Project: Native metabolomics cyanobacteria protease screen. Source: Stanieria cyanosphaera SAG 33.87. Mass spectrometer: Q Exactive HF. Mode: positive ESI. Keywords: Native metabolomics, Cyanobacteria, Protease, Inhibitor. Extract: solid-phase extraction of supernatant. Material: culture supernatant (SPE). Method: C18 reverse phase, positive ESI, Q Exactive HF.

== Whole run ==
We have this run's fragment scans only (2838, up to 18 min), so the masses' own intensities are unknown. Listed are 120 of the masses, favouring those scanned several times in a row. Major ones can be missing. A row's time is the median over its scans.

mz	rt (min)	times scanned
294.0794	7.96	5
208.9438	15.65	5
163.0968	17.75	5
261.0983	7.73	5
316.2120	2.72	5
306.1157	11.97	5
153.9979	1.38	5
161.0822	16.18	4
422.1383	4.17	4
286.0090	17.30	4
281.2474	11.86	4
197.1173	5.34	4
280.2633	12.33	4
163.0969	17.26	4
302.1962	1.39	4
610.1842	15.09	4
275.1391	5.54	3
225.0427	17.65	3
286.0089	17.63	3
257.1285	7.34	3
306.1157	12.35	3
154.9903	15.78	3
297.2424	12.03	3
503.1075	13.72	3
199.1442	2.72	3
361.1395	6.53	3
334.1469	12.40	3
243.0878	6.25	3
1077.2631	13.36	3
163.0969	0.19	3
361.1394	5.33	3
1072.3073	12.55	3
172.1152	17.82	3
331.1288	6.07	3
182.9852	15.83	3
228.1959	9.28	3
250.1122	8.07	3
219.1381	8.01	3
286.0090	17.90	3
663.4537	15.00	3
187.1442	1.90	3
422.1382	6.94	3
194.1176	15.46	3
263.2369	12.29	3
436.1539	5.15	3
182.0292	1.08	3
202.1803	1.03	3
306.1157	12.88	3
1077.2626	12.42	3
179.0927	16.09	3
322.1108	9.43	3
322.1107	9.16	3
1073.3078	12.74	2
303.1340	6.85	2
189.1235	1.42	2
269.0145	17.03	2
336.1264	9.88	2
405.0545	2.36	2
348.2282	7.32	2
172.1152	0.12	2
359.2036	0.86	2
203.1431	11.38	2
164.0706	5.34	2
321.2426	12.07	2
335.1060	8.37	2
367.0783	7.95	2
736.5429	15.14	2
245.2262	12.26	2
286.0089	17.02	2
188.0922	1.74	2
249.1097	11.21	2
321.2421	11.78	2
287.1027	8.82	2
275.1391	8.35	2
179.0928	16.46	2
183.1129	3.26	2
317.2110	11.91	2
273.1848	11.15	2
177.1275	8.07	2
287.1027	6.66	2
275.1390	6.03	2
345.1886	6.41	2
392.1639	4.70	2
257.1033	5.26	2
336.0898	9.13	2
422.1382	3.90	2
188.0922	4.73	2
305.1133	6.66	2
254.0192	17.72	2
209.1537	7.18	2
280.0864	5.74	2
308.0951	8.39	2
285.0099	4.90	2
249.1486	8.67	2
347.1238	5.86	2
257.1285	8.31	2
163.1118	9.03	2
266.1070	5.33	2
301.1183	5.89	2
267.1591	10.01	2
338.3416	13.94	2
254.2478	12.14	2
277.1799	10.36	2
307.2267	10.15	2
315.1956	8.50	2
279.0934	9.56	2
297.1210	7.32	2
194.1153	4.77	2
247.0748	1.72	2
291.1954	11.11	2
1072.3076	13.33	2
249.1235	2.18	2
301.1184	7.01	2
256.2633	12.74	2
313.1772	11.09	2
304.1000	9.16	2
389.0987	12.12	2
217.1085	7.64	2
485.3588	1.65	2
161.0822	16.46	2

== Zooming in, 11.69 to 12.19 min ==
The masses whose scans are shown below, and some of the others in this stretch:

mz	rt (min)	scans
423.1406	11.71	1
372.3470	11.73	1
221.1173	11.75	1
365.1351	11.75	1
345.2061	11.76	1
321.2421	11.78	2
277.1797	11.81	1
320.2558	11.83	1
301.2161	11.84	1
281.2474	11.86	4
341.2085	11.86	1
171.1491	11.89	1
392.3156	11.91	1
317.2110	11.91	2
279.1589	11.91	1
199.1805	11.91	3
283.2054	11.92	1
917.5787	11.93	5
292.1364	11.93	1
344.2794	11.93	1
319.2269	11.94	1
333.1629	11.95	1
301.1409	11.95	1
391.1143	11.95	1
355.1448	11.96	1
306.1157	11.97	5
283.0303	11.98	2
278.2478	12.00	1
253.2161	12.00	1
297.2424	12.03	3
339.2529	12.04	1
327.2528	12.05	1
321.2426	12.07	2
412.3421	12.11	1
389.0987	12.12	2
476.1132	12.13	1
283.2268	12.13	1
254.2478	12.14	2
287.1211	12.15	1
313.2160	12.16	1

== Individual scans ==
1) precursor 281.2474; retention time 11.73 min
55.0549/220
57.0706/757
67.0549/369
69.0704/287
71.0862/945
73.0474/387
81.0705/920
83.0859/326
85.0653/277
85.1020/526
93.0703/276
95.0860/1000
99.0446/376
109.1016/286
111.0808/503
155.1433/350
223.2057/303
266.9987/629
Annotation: The ion is C18H33O2+.
Peak assignments: 55.0549 C4H7+ | 57.0706 C4H9+ | 67.0549 C5H7+ | 69.0704 C5H9+ | 71.0862 C5H11+ | 81.0705 C6H9+ | 83.0859 C6H11+ | 85.0653 C5H9O+ | 85.1020 C6H13+ | 93.0703 C7H9+ | 95.0860 C7H11+ | 99.0446 C5H7O2+ | 109.1016 C8H13+ | 111.0808 C7H11O+ | 155.1433 C10H19O+ | 223.2057 C15H27O+ loss of C3H6O

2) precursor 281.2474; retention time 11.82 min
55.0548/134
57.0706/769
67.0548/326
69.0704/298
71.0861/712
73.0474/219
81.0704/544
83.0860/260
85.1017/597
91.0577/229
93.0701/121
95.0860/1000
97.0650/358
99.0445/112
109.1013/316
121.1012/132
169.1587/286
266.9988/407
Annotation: The ion is C18H33O2+.
Peak assignments: 55.0548 C4H7+ | 57.0706 C4H9+ | 67.0548 C5H7+ | 69.0704 C5H9+ | 71.0861 C5H11+ | 81.0704 C6H9+ | 83.0860 C6H11+ | 85.1017 C6H13+ | 93.0701 C7H9+ | 95.0860 C7H11+ | 97.0650 C6H9O+ | 99.0445 C5H7O2+ | 109.1013 C8H13+ | 121.1012 C9H13+ | 169.1587 C11H21O+

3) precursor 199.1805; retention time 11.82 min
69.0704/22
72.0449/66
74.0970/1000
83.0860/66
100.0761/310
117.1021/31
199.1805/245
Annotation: Ion C11H23N2O+, likely [M+H]+ of C11H22N2O; structure open.
Possible structures for C11H22N2O [M+H]+ (probability): 3-cyclohexyl-1,1-diethylurea, CCN(CC)C(=O)NC1CCCCC1, p=20% | other, p=80%
Peak assignments: 72.0449 C3H6NO+ | 74.0970 C4H12N+ | 83.0860 C6H11+ | 100.0761 C5H10NO+ loss of C6H13N | 199.1805 precursor

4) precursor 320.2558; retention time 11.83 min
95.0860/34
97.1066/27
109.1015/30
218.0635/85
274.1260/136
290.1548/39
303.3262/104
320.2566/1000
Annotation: The ion is C18H35NNaO2+. Another ion of the same compound would help confirm this.

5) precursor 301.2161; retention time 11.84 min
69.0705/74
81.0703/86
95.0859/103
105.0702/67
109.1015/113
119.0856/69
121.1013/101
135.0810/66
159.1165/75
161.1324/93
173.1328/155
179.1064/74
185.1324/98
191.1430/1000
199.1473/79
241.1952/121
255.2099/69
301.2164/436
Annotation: The ion is C20H29O2+.
Peak assignments: 69.0705 C5H9+ | 81.0703 C6H9+ | 95.0859 C7H11+ | 105.0702 C8H9+ | 109.1015 C8H13+ | 119.0856 C9H11+ | 121.1013 C9H13+ | 135.0810 C9H11O+ | 159.1165 C12H15+ | 161.1324 C12H17+ | 173.1328 C13H17+ | 179.1064 C11H15O2+ | 185.1324 C14H17+ | 191.1430 C13H19O+ | 241.1952 C18H25+ loss of C2H4O2 | 301.2164 precursor

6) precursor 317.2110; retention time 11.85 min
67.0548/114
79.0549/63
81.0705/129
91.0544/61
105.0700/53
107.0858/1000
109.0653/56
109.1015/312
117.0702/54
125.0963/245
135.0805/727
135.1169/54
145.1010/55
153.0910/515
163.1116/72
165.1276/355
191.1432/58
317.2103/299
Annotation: The ion is C20H29O3+.
Peak assignments: 67.0548 C5H7+ | 79.0549 C6H7+ | 81.0705 C6H9+ | 91.0544 C7H7+ | 105.0700 C8H9+ | 107.0858 C8H11+ | 109.0653 C7H9O+ | 109.1015 C8H13+ | 117.0702 C9H9+ | 125.0963 C8H13O+ | 135.0805 C9H11O+ | 135.1169 C10H15+ | 145.1010 C11H13+ | 153.0910 C9H13O2+ | 163.1116 C11H15O+ | 165.1276 C11H17O+ | 191.1432 C13H19O+ | 317.2103 precursor

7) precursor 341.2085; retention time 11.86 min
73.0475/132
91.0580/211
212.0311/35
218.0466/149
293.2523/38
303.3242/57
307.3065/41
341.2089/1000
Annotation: The ion is C20H30NaO3+. Another ion of the same compound would help confirm this.

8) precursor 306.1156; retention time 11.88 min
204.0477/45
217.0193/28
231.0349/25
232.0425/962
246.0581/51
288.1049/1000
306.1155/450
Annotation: Ion C16H20NO3S+, likely [M+H]+ of C16H19NO3S; structure open.

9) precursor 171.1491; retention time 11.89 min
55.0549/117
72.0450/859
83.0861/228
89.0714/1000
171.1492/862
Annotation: Ion C9H19N2O+, likely [M+H]+ of C9H18N2O; structure open.
Possible structures for C9H18N2O [M+H]+ (probability): 3-Cyclohexyl-1,1-dimethylurea, CN(C)C(=O)NC1CCCCC1, p=28% | other, p=72%
Peak assignments: 55.0549 C4H7+ | 72.0450 C3H6NO+ loss of C6H13N | 83.0861 C6H11+ loss of C3H8N2O | 89.0714 C3H9N2O+ loss of C6H10 | 171.1492 precursor

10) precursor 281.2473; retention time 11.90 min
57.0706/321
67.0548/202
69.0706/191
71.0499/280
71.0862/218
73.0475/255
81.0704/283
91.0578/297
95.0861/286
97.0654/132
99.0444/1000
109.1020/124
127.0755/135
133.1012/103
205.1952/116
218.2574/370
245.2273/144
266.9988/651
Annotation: The ion is C18H33O2+.
Peak assignments: 57.0706 C4H9+ | 67.0548 C5H7+ | 69.0706 C5H9+ | 71.0499 C4H7O+ | 71.0862 C5H11+ | 81.0704 C6H9+ | 95.0861 C7H11+ | 97.0654 C6H9O+ | 99.0444 C5H7O2+ | 109.1020 C8H13+ | 127.0755 C7H11O2+ | 133.1012 C10H13+ | 205.1952 C15H25+ loss of C3H8O2 | 245.2273 C18H29+ loss of 2 H2O

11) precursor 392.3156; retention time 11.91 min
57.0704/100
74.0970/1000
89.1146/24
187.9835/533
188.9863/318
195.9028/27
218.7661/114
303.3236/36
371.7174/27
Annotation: Best ion formula, uncertain: C24H42NO3+.
Peak assignments: 57.0704 C4H9+ | 74.0970 C4H12N+

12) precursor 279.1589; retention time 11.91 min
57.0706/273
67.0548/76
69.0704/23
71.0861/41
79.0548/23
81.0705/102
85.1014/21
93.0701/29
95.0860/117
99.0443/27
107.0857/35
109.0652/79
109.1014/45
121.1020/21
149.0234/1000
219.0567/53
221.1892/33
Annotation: Tentatively Dibutyl phthalate, CCCCOC(=O)c1ccccc1C(=O)OCCCC or a related isomer (C16H22O4, [M+H]+). Likely class: Benzene and substituted derivatives.
Peak assignments: 57.0706 C4H9+ | 67.0548 C5H7+ | 71.0861 C5H11+ | 81.0705 C6H9+ | 95.0860 C7H11+ | 109.0652 C7H9O+ | 109.1014 C8H13+ | 149.0234 C8H5O3+

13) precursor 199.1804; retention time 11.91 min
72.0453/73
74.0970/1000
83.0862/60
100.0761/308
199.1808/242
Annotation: Ion C11H23N2O+, likely [M+H]+ of C11H22N2O; structure open.
Possible structures for C11H22N2O [M+H]+ (probability): 3-cyclohexyl-1,1-diethylurea, CCN(CC)C(=O)NC1CCCCC1, p=20% | other, p=80%
Peak assignments: 72.0453 C3H6NO+ | 74.0970 C4H12N+ | 83.0862 C6H11+ | 100.0761 C5H10NO+ loss of C6H13N | 199.1808 precursor

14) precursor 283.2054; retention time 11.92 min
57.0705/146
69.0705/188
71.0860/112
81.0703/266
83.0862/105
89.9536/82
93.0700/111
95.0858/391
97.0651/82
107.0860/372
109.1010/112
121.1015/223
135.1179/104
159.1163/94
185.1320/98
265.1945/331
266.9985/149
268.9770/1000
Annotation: Best ion formula, uncertain: C20H27O+.
Possible structures for C20H26O [M+H]+ (probability): C=C1CC2C3CC=C4C=C(C)CCC4C3CCC2(C)C1=O, p=7% | CC1C=CC2(C)C(=CC=C3C2CCC2(C)C(=O)CCC32)C1, p=4% | other, p=89%
Peak assignments: 57.0705 C4H9+ | 69.0705 C5H9+ | 71.0860 C5H11+ | 81.0703 C6H9+ | 83.0862 C6H11+ | 93.0700 C7H9+ | 95.0858 C7H11+ | 97.0651 C6H9O+ | 107.0860 C8H11+ | 109.1010 C8H13+ | 121.1015 C9H13+ | 135.1179 C10H15+ | 159.1163 C12H15+ | 185.1320 C14H17+ loss of C6H10O

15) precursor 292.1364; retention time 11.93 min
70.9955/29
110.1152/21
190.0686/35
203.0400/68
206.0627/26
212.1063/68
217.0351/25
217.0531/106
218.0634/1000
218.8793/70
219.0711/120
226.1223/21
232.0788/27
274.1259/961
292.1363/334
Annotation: Ion C16H22NO2S+, likely [M+H]+ of C16H21NO2S; structure open.
Peak assignments: 218.0634 C12H12NOS+ loss of C4H10O | 219.0711 C12H13NOS+• | 274.1259 C16H20NOS+ loss of H2O | 292.1363 precursor

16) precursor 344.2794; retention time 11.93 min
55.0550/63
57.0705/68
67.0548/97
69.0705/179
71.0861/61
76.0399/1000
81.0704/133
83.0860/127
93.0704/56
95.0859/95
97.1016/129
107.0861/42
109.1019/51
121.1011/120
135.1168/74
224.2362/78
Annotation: The ion is C19H38NO4+. Likely class: Carboxylic acids and derivatives.
Peak assignments: 55.0550 C4H7+ | 57.0705 C4H9+ | 67.0548 C5H7+ | 69.0705 C5H9+ | 71.0861 C5H11+ | 76.0399 C2H6NO2+ | 81.0704 C6H9+ | 83.0860 C6H11+ | 93.0704 C7H9+ | 95.0859 C7H11+ | 97.1016 C7H13+ | 107.0861 C8H11+ | 109.1019 C8H13+ | 121.1011 C9H13+ | 135.1168 C10H15+

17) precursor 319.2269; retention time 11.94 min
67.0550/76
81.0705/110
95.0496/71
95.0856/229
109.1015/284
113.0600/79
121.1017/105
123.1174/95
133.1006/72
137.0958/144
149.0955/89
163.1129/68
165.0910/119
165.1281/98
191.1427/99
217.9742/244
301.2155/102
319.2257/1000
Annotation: The ion is C20H31O3+.
Peak assignments: 67.0550 C5H7+ | 81.0705 C6H9+ | 95.0496 C6H7O+ | 95.0856 C7H11+ | 109.1015 C8H13+ | 113.0600 C6H9O2+ | 121.1017 C9H13+ | 123.1174 C9H15+ | 133.1006 C10H13+ | 137.0958 C9H13O+ | 149.0955 C10H13O+ | 163.1129 C11H15O+ | 165.0910 C10H13O2+ | 165.1281 C11H17O+ | 191.1427 C13H19O+ | 319.2257 precursor

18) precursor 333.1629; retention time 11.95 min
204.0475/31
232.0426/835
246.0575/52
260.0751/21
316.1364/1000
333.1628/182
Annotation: The ion is C18H25N2O2S+.

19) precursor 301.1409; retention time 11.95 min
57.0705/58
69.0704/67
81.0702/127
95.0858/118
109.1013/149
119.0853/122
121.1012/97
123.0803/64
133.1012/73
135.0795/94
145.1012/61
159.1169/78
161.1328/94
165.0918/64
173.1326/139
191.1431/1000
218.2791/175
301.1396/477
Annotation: Appears at about the same time as scan 12, and the two masses fit one molecule, C16H22O4, as [M+H]+ there and [M+Na]+ here. So this ion is probably C16H22NaO4+.
Peak assignments: 57.0705 C4H9+ | 69.0704 C5H9+ | 81.0702 C6H9+ | 95.0858 C7H11+ | 109.1013 C8H13+ | 119.0853 C9H11+ | 121.1012 C9H13+ | 123.0803 C8H11O+ | 133.1012 C10H13+ | 145.1012 C11H13+ | 159.1169 C12H15+ | 161.1328 C12H17+ | 165.0918 C10H13O2+ | 173.1326 C13H17+ | 191.1431 C13H19O+ | 301.1396 precursor

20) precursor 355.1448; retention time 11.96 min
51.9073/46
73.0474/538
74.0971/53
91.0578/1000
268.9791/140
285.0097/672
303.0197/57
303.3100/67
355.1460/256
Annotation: Likely siloxane background ion.

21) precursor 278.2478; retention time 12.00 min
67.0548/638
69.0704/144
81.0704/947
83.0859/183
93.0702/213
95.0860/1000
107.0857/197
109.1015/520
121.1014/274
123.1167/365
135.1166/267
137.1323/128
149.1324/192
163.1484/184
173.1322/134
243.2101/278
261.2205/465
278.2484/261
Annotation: The ion is C18H32NO+.
Peak assignments: 67.0548 C5H7+ | 69.0704 C5H9+ | 81.0704 C6H9+ | 83.0859 C6H11+ | 93.0702 C7H9+ | 95.0860 C7H11+ | 107.0857 C8H11+ | 109.1015 C8H13+ | 121.1014 C9H13+ | 123.1167 C9H15+ | 135.1166 C10H15+ | 137.1323 C10H17+ | 149.1324 C11H17+ | 163.1484 C12H19+ | 278.2484 precursor

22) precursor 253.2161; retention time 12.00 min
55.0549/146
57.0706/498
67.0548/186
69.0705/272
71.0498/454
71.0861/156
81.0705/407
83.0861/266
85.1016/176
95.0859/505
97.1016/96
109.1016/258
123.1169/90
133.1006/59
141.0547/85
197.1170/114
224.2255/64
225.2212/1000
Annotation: The ion is C16H29O2+. Likely class: Fatty Acyls.
Peak assignments: 55.0549 C4H7+ | 57.0706 C4H9+ | 67.0548 C5H7+ | 69.0705 C5H9+ | 71.0498 C4H7O+ | 71.0861 C5H11+ | 81.0705 C6H9+ | 83.0861 C6H11+ | 85.1016 C6H13+ | 95.0859 C7H11+ | 97.1016 C7H13+ | 109.1016 C8H13+ | 123.1169 C9H15+ | 133.1006 C10H13+ | 225.2212 C15H29O+ loss of CO

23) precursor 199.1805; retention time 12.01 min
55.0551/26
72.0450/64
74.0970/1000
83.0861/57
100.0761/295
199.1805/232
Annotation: Ion C11H23N2O+, likely [M+H]+ of C11H22N2O; structure open.
Possible structures for C11H22N2O [M+H]+ (probability): 3-cyclohexyl-1,1-diethylurea, CCN(CC)C(=O)NC1CCCCC1, p=20% | other, p=80%
Peak assignments: 72.0450 C3H6NO+ | 74.0970 C4H12N+ | 83.0861 C6H11+ | 100.0761 C5H10NO+ loss of C6H13N | 199.1805 precursor

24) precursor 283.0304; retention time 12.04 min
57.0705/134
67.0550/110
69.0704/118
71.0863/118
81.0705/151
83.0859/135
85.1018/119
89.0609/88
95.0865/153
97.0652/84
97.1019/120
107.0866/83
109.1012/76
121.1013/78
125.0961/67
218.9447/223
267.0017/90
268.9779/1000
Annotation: Likely inorganic or metal-containing ion. A better scan would help confirm this.

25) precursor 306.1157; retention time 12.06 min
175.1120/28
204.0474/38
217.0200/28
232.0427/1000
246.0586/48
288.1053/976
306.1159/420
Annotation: Ion C16H20NO3S+, likely [M+H]+ of C16H19NO3S; structure open.
Peak assignments: 232.0427 C12H10NO2S+ loss of C4H10O | 246.0586 C13H12NO2S+ loss of C3H8O | 288.1053 C16H18NO2S+ loss of H2O | 306.1159 precursor

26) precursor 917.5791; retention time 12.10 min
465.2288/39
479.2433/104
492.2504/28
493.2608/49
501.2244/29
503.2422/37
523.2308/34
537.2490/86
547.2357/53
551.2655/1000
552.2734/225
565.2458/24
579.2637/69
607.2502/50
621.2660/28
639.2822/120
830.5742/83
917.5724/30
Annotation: Best ion formula, uncertain: C56H77N4O7+.
Possible structures for C56H76N4O7 [M+H]+ (probability): C=Cc1c(C)c2cc3nc(c4c5nc(cc6[nH]c(cc1[nH]2)c(C)c6CC)C(C)=C5C(=O)OC4(OC)C(=O)OC)C(CCC(=O)OCC=C(C)CCCC(C)CCCC(C)CCCC(C)C)C3C, p=17% | C=Cc1c2[nH]c(c1C)C=C1N=C(C(=C(O)C(=O)OC)C3=NC(=CC4=NC(=C2)C(C)=C4CC)C(C)=C3C(=O)OC)C(CCC(=O)OCC=C(C)CCCC(C)CCCC(C)CCCC(C)C)C1C, p=6% | other, p=77%
Peak assignments: 479.2433 C29H35O6+ | 547.2357 C33H31N4O4+ | 551.2655 C33H35N4O4+ | 552.2734 C30H38N3O7+ | 639.2822 C36H39N4O7+ | 830.5742 C55H76NO5+ loss of CHN3O2 | 917.5724 precursor

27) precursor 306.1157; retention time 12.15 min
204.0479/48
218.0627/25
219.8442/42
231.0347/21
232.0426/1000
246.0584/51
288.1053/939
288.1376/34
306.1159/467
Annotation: Ion C16H20NO3S+, likely [M+H]+ of C16H19NO3S; structure open.
Peak assignments: 204.0479 C11H10NOS+ | 232.0426 C12H10NO2S+ loss of C4H10O | 246.0584 C13H12NO2S+ loss of C3H8O | 288.1053 C16H18NO2S+ loss of H2O | 306.1159 precursor

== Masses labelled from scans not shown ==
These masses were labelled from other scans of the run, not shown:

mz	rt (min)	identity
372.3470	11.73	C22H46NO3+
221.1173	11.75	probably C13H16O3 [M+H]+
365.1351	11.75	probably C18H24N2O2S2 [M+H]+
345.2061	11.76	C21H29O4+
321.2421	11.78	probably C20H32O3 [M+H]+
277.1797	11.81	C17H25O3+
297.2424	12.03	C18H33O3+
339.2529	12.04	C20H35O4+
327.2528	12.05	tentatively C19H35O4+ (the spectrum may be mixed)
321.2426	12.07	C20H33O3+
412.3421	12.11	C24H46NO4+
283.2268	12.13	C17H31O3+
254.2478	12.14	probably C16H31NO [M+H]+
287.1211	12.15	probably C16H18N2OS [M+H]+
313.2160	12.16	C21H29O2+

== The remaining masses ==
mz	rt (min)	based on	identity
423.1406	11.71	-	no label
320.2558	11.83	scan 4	probably C18H35NNaO2+
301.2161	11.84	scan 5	C20H29O2+
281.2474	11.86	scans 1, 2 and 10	C18H33O2+
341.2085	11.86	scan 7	probably C20H30NaO3+
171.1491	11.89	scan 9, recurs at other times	probably C9H18N2O [M+H]+ (perhaps background, or a peak's tail)
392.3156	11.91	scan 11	tentatively C24H42NO3+
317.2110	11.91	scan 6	C20H29O3+
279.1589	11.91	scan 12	tentatively Dibutyl phthalate or an isomer, C16H22O4 [M+H]+, usually a lab contaminant
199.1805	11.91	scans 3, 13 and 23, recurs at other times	probably C11H22N2O [M+H]+ (perhaps background, or a peak's tail)
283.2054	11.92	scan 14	tentatively C20H27O+
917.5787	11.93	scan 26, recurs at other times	tentatively C56H77N4O7+ (perhaps background, or a peak's tail)
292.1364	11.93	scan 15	probably C16H21NO2S [M+H]+
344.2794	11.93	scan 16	C19H38NO4+
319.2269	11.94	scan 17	C20H31O3+
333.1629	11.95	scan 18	probably C18H25N2O2S+
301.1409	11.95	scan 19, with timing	probably [M+Na]+ of the molecule that gives 279.1589 (tentatively Dibutyl phthalate or an isomer), usually a lab contaminant
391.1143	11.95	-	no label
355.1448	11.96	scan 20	probably a siloxane background ion
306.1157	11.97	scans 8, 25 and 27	probably C16H19NO3S [M+H]+
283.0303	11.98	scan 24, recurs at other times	probably an inorganic or metal-containing ion (perhaps background, or a peak's tail)
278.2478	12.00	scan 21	C18H32NO+
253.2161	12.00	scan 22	C16H29O2+
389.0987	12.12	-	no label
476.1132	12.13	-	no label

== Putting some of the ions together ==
- At 11.91 min, 2 masses probably come from one molecule, tentatively Dibutyl phthalate or an isomer (C16H22O4), usually a lab contaminant: 279.1589 [M+H]+ and 301.1409 [M+Na]+.